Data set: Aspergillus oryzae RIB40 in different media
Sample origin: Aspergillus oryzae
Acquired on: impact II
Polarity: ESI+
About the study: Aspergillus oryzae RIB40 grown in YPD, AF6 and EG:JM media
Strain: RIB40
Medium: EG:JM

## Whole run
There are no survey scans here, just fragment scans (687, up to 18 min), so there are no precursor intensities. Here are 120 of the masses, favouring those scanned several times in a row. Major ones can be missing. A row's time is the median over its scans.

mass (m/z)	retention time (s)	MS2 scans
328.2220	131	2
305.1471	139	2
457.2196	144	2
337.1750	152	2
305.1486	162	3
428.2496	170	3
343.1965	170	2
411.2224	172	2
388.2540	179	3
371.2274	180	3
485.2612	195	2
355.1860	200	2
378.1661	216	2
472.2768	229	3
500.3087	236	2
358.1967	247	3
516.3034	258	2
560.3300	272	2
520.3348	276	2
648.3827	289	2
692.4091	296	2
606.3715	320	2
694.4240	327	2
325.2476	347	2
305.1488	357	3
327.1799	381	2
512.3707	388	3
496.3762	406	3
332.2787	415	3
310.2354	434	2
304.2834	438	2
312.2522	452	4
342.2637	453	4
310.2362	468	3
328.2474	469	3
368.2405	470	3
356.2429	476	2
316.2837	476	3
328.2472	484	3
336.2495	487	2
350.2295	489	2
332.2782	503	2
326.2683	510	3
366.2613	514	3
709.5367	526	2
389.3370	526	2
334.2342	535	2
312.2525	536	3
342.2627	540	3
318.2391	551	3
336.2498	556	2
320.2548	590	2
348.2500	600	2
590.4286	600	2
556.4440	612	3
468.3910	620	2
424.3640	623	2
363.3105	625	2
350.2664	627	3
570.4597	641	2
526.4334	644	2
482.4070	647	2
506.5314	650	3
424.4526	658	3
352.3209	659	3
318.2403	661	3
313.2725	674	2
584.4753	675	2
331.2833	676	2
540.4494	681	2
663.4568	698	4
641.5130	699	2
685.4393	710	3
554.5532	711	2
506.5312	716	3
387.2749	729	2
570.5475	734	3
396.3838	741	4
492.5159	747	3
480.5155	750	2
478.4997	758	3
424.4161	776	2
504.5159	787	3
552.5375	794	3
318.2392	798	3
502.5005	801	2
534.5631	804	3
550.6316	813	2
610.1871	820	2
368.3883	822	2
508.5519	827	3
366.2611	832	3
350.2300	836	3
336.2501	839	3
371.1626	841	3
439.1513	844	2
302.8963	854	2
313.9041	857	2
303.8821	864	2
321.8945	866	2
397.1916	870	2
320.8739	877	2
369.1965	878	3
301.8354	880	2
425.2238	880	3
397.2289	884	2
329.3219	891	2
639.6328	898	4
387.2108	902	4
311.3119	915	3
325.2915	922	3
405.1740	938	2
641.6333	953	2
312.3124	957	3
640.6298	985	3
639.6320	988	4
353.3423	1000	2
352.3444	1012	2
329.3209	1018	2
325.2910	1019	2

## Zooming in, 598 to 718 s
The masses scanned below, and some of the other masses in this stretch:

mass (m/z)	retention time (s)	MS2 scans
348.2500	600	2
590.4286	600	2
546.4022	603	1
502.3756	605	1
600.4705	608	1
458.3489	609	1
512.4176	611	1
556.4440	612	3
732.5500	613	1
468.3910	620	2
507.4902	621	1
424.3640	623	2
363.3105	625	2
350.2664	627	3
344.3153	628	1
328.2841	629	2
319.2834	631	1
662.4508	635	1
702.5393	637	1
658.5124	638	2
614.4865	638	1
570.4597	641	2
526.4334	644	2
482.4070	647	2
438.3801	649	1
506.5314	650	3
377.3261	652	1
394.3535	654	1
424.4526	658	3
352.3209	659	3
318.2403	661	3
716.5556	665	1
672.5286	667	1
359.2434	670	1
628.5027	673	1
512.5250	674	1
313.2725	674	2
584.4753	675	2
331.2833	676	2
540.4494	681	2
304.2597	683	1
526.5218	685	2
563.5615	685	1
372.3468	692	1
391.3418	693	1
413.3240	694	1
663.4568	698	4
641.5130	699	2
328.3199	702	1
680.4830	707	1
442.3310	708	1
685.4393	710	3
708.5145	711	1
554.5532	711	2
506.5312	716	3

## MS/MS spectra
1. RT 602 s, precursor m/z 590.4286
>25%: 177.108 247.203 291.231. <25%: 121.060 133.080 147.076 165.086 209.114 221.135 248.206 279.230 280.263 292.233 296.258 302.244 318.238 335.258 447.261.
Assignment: Best ion formula, uncertain: C31H60NO9+. The call may need more than this one scan. Much of the strong signal is not assigned to this ion.

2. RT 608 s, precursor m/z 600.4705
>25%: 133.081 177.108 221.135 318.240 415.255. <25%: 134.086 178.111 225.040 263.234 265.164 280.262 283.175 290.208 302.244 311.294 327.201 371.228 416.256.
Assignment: Ion formula C30H66NO10+; adduct and structure open. Much of the strong signal is not assigned to this ion.

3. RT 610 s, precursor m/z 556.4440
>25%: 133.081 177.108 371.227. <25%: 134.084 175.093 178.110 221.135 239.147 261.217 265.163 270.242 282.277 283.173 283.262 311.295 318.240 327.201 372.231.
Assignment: Best ion formula, uncertain: C28H62NO9+. A better scan would help confirm this. Much of the strong signal is not assigned to this ion.

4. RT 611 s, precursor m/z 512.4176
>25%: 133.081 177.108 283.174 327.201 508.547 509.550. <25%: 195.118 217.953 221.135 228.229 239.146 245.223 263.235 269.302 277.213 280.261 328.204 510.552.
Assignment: Ion C26H58NO8+, likely [M+NH4]+ of C26H54O8; structure open. Much of the strong signal is not assigned to this ion.

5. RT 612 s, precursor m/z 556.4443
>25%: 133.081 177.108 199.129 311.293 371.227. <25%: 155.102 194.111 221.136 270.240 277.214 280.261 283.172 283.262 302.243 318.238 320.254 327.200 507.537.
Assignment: Best ion formula, uncertain: C28H62NO9+. A better scan would help confirm this. Much of the strong signal is not assigned to this ion.

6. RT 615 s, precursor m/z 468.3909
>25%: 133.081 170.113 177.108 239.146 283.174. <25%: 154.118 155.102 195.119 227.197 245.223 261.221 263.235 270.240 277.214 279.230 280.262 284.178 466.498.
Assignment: Best ion formula, uncertain: C24H54NO7+. Much of the strong signal is not assigned to this ion.

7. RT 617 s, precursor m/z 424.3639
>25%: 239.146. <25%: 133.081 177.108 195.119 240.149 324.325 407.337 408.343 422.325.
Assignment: Ion formula C22H50NO6+; adduct and structure open. Much of the strong signal is not assigned to this ion.

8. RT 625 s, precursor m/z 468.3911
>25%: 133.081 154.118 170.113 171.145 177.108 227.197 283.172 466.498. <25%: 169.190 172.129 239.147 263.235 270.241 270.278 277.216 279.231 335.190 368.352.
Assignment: Best ion formula, uncertain: C24H54NO7+. A better scan would help confirm this. Much of the strong signal is not assigned to this ion.

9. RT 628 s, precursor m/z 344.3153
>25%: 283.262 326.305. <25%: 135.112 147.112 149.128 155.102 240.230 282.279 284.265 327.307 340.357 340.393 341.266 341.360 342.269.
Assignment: Ion formula C20H42NO3+; adduct and structure open.

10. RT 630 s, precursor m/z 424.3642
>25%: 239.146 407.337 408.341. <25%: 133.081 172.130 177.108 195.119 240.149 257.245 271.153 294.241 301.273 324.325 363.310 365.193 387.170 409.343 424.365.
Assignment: [M+NH4]+ of C22H46O6; probably Laureth-5, CCCCCCCCCCCCOCCOCCOCCOCCOCCO or a near isomer.

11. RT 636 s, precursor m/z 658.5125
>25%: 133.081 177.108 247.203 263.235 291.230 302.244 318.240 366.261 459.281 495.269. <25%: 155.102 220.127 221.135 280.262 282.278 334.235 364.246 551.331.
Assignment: Best ion formula, uncertain: C33H72NO11+. The call may need more than this one scan.

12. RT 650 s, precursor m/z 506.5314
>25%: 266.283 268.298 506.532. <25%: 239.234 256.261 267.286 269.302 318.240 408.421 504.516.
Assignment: Best ion formula, uncertain: C34H68NO+.

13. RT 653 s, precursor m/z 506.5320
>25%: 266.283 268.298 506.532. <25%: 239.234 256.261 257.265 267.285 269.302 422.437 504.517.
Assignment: Best ion formula, uncertain: C34H68NO+.

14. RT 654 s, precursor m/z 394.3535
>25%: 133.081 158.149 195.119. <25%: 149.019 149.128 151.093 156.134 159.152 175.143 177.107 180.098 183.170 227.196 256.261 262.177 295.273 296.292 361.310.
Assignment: Best ion formula, uncertain: C21H48NO5+. Much of the strong signal is not assigned to this ion.

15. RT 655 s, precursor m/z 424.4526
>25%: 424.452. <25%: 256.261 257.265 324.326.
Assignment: Ion formula C28H58NO+; adduct and structure open. A better scan would help confirm this.

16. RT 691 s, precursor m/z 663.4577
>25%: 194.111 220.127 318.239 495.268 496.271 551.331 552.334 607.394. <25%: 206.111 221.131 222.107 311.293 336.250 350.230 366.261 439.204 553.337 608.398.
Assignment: Ion formula C42H64O4P+; adduct and structure open. A better scan would help confirm this.

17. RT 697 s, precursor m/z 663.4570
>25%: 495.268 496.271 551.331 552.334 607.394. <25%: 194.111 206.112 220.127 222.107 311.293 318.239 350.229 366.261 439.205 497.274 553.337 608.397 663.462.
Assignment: [M+H]+ of C42H63O4P, probably Tris(2,4-di-tert-butylphenyl)phosphate, CC(C)(C)c1ccc(OP(=O)(Oc2ccc(C(C)(C)C)cc2C(C)(C)C)Oc2ccc(C(C)(C)C)cc2C(C)(C)C)c(C(C)(C)C)c1.

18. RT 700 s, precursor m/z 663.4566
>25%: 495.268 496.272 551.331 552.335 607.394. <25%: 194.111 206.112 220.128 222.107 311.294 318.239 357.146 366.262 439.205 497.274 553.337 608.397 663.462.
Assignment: [M+H]+ of C42H63O4P, probably Tris(2,4-di-tert-butylphenyl)phosphate, CC(C)(C)c1ccc(OP(=O)(Oc2ccc(C(C)(C)C)cc2C(C)(C)C)Oc2ccc(C(C)(C)C)cc2C(C)(C)C)c(C(C)(C)C)c1.

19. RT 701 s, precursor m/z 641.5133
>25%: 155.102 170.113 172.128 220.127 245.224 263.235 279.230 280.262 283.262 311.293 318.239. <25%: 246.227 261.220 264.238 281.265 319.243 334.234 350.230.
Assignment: Best ion formula, uncertain: C39H70NaO5+. The call may need more than this one scan. Much of the strong signal is not assigned to this ion.

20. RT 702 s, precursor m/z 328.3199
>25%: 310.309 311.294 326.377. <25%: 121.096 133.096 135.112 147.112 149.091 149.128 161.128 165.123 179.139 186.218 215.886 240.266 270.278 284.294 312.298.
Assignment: Ion formula C20H42NO2+; adduct and structure open.

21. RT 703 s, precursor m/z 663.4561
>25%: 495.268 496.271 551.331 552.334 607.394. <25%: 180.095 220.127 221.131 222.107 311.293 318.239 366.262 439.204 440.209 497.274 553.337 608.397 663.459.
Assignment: [M+H]+ of C42H63O4P, probably Tris(2,4-di-tert-butylphenyl)phosphate, CC(C)(C)c1ccc(OP(=O)(Oc2ccc(C(C)(C)C)cc2C(C)(C)C)Oc2ccc(C(C)(C)C)cc2C(C)(C)C)c(C(C)(C)C)c1.

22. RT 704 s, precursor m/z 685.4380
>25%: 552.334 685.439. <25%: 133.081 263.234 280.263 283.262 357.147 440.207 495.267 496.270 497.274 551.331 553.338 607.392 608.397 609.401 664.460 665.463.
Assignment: Ion C42H63NaO4P+, likely [M+Na]+ of C42H63O4P; structure open. Confidence 0.74.
Peak assignments: 685.439 precursor | 607.392 C38H56O4P+ (C4H7Na lost) | 496.270 C28H42NaO4P+• | 495.267 C30H40O4P+ | 263.234 C16H32NaO+

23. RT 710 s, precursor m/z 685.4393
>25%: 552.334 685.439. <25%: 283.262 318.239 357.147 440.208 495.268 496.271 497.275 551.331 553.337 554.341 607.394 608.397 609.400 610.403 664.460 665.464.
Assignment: Ion C42H63NaO4P+, likely [M+Na]+ of C42H63O4P; structure open. Confidence 0.75.
Peak assignments: 685.439 precursor | 496.271 C28H42NaO4P+• | 495.268 C30H40O4P+

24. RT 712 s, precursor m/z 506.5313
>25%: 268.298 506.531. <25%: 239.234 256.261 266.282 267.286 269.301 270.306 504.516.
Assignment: Best ion formula, uncertain: C34H68NO+.

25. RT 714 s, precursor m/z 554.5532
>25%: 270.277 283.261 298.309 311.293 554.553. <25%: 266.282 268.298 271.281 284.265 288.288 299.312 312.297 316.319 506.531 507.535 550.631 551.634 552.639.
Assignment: Ion formula C35H72NO3+; adduct and structure open.

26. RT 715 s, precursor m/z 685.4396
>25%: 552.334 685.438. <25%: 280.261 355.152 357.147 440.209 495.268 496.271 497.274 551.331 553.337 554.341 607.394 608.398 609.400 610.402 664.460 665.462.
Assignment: Ion C42H63NaO4P+, likely [M+Na]+ of C42H63O4P; structure open. Confidence 0.75.
Peak assignments: 496.271 C28H42NaO4P+• | 495.268 C30H40O4P+

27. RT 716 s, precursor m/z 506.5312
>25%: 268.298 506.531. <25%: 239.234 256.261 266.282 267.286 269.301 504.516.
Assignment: Best ion formula, uncertain: C34H68NO+.

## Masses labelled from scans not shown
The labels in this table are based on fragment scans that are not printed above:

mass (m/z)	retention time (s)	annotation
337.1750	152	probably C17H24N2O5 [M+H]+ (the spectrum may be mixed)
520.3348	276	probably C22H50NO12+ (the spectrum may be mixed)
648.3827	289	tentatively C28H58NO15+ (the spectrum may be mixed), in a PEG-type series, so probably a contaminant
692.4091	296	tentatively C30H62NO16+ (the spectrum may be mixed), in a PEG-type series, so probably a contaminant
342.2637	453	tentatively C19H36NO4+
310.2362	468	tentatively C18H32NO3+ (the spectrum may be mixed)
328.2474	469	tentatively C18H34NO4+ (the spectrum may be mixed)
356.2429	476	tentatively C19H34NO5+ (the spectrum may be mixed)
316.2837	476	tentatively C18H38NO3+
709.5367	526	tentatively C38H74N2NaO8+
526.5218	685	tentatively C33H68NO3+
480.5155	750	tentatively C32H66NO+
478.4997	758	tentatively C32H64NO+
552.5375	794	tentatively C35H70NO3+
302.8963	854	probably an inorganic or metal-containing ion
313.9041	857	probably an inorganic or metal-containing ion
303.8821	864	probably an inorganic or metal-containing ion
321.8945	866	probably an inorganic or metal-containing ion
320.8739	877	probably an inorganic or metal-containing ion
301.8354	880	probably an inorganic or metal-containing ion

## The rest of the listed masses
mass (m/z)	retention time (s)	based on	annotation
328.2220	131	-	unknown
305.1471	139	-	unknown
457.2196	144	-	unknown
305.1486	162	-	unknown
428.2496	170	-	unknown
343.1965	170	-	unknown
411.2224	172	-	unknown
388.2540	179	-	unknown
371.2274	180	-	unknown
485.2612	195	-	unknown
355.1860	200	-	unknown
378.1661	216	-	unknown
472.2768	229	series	likely a PEG-type polymer or detergent, in a series 44.026 Da apart in neutral mass
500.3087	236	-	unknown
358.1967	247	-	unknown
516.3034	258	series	likely a PEG-type polymer or detergent, in a series 44.026 Da apart in neutral mass
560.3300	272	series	likely a PEG-type polymer or detergent, in a series 44.026 Da apart in neutral mass
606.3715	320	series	likely a PEG-type polymer or detergent, in a series 44.026 Da apart in neutral mass
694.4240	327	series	likely a PEG-type polymer or detergent, in a series 44.026 Da apart in neutral mass
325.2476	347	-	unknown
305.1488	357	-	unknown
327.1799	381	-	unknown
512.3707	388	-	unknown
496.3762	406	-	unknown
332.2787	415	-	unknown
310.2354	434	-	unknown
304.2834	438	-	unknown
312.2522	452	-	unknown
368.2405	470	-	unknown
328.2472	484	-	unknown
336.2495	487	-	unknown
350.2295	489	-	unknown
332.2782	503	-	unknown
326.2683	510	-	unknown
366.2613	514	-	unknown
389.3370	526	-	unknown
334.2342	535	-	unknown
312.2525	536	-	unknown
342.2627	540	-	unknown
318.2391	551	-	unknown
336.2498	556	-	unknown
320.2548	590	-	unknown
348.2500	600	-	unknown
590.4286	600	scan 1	tentatively C31H60NO9+ (the spectrum may be mixed), in a PEG-type series, so probably a contaminant
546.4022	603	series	likely a PEG-type polymer or detergent, in a series 44.026 Da apart in neutral mass
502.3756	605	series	likely a PEG-type polymer or detergent, in a series 44.026 Da apart in neutral mass
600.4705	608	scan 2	probably C30H66NO10+ (the spectrum may be mixed), in a PEG-type series, so probably a contaminant
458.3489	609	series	likely a PEG-type polymer or detergent, in a series 44.026 Da apart in neutral mass
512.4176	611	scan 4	probably C26H54O8 [M+NH4]+ (the spectrum may be mixed), in a PEG-type series, so probably a contaminant
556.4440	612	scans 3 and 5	tentatively C28H62NO9+ (the spectrum may be mixed), in a PEG-type series, so probably a contaminant
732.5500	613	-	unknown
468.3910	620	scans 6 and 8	tentatively C24H54NO7+ (the spectrum may be mixed), in a PEG-type series, so probably a contaminant
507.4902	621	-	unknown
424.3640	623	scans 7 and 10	likely Laureth-5 or an isomer, C22H46O6 [M+NH4]+, usually a lab contaminant
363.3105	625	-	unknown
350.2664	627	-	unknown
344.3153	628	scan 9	probably C20H42NO3+
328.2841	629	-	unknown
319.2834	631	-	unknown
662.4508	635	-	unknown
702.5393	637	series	likely a PEG-type polymer or detergent, in a series 44.026 Da apart in neutral mass
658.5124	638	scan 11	tentatively C33H72NO11+, in a PEG-type series, so probably a contaminant
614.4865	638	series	likely a PEG-type polymer or detergent, in a series 44.026 Da apart in neutral mass
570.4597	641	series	likely a PEG-type polymer or detergent, in a series 44.026 Da apart in neutral mass
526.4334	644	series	likely a PEG-type polymer or detergent, in a series 44.026 Da apart in neutral mass
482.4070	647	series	likely a PEG-type polymer or detergent, in a series 44.026 Da apart in neutral mass
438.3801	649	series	likely a PEG-type polymer or detergent, in a series 44.026 Da apart in neutral mass
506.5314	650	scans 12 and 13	tentatively C34H68NO+
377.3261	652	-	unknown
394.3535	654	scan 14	tentatively C21H48NO5+ (the spectrum may be mixed), in a PEG-type series, so probably a contaminant
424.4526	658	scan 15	probably C28H58NO+
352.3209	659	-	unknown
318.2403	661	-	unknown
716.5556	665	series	likely a PEG-type polymer or detergent, in a series 44.026 Da apart in neutral mass
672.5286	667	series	likely a PEG-type polymer or detergent, in a series 44.026 Da apart in neutral mass
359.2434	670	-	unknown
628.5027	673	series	likely a PEG-type polymer or detergent, in a series 44.026 Da apart in neutral mass
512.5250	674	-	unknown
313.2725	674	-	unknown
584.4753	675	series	likely a PEG-type polymer or detergent, in a series 44.026 Da apart in neutral mass
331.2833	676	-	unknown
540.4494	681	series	likely a PEG-type polymer or detergent, in a series 44.026 Da apart in neutral mass
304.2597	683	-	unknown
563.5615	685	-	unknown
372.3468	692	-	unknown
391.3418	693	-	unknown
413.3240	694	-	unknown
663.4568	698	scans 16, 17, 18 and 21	likely Tris(2,4-di-tert-butylphenyl)phosphate, C42H63O4P [M+H]+, usually a lab contaminant
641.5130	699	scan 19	tentatively C39H70NaO5+ (the spectrum may be mixed)
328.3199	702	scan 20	probably C20H42NO2+
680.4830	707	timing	probably [M+NH4]+ of the molecule that gives 685.4393 (C42H63O4P)
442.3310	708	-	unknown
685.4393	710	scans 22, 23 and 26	probably C42H63O4P [M+Na]+
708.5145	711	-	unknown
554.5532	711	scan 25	probably C35H72NO3+
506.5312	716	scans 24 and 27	tentatively C34H68NO+
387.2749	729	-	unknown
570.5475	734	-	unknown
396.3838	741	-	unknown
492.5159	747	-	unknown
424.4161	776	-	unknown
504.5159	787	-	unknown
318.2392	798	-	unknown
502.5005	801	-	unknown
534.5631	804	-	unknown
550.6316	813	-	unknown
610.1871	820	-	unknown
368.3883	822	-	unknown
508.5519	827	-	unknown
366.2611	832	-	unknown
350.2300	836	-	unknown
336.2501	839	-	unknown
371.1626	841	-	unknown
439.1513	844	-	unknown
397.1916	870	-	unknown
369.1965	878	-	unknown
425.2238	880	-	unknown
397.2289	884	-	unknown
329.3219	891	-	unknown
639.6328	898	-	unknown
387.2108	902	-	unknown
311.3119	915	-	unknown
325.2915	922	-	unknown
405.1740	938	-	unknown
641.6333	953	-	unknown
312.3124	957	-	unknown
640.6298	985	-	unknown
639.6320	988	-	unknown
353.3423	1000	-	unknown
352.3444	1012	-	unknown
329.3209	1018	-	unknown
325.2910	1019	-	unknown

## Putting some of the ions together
- At 710 s, 2 masses probably come from one molecule, C42H63O4P: 685.4393 [M+Na]+ and 680.4830 [M+NH4]+.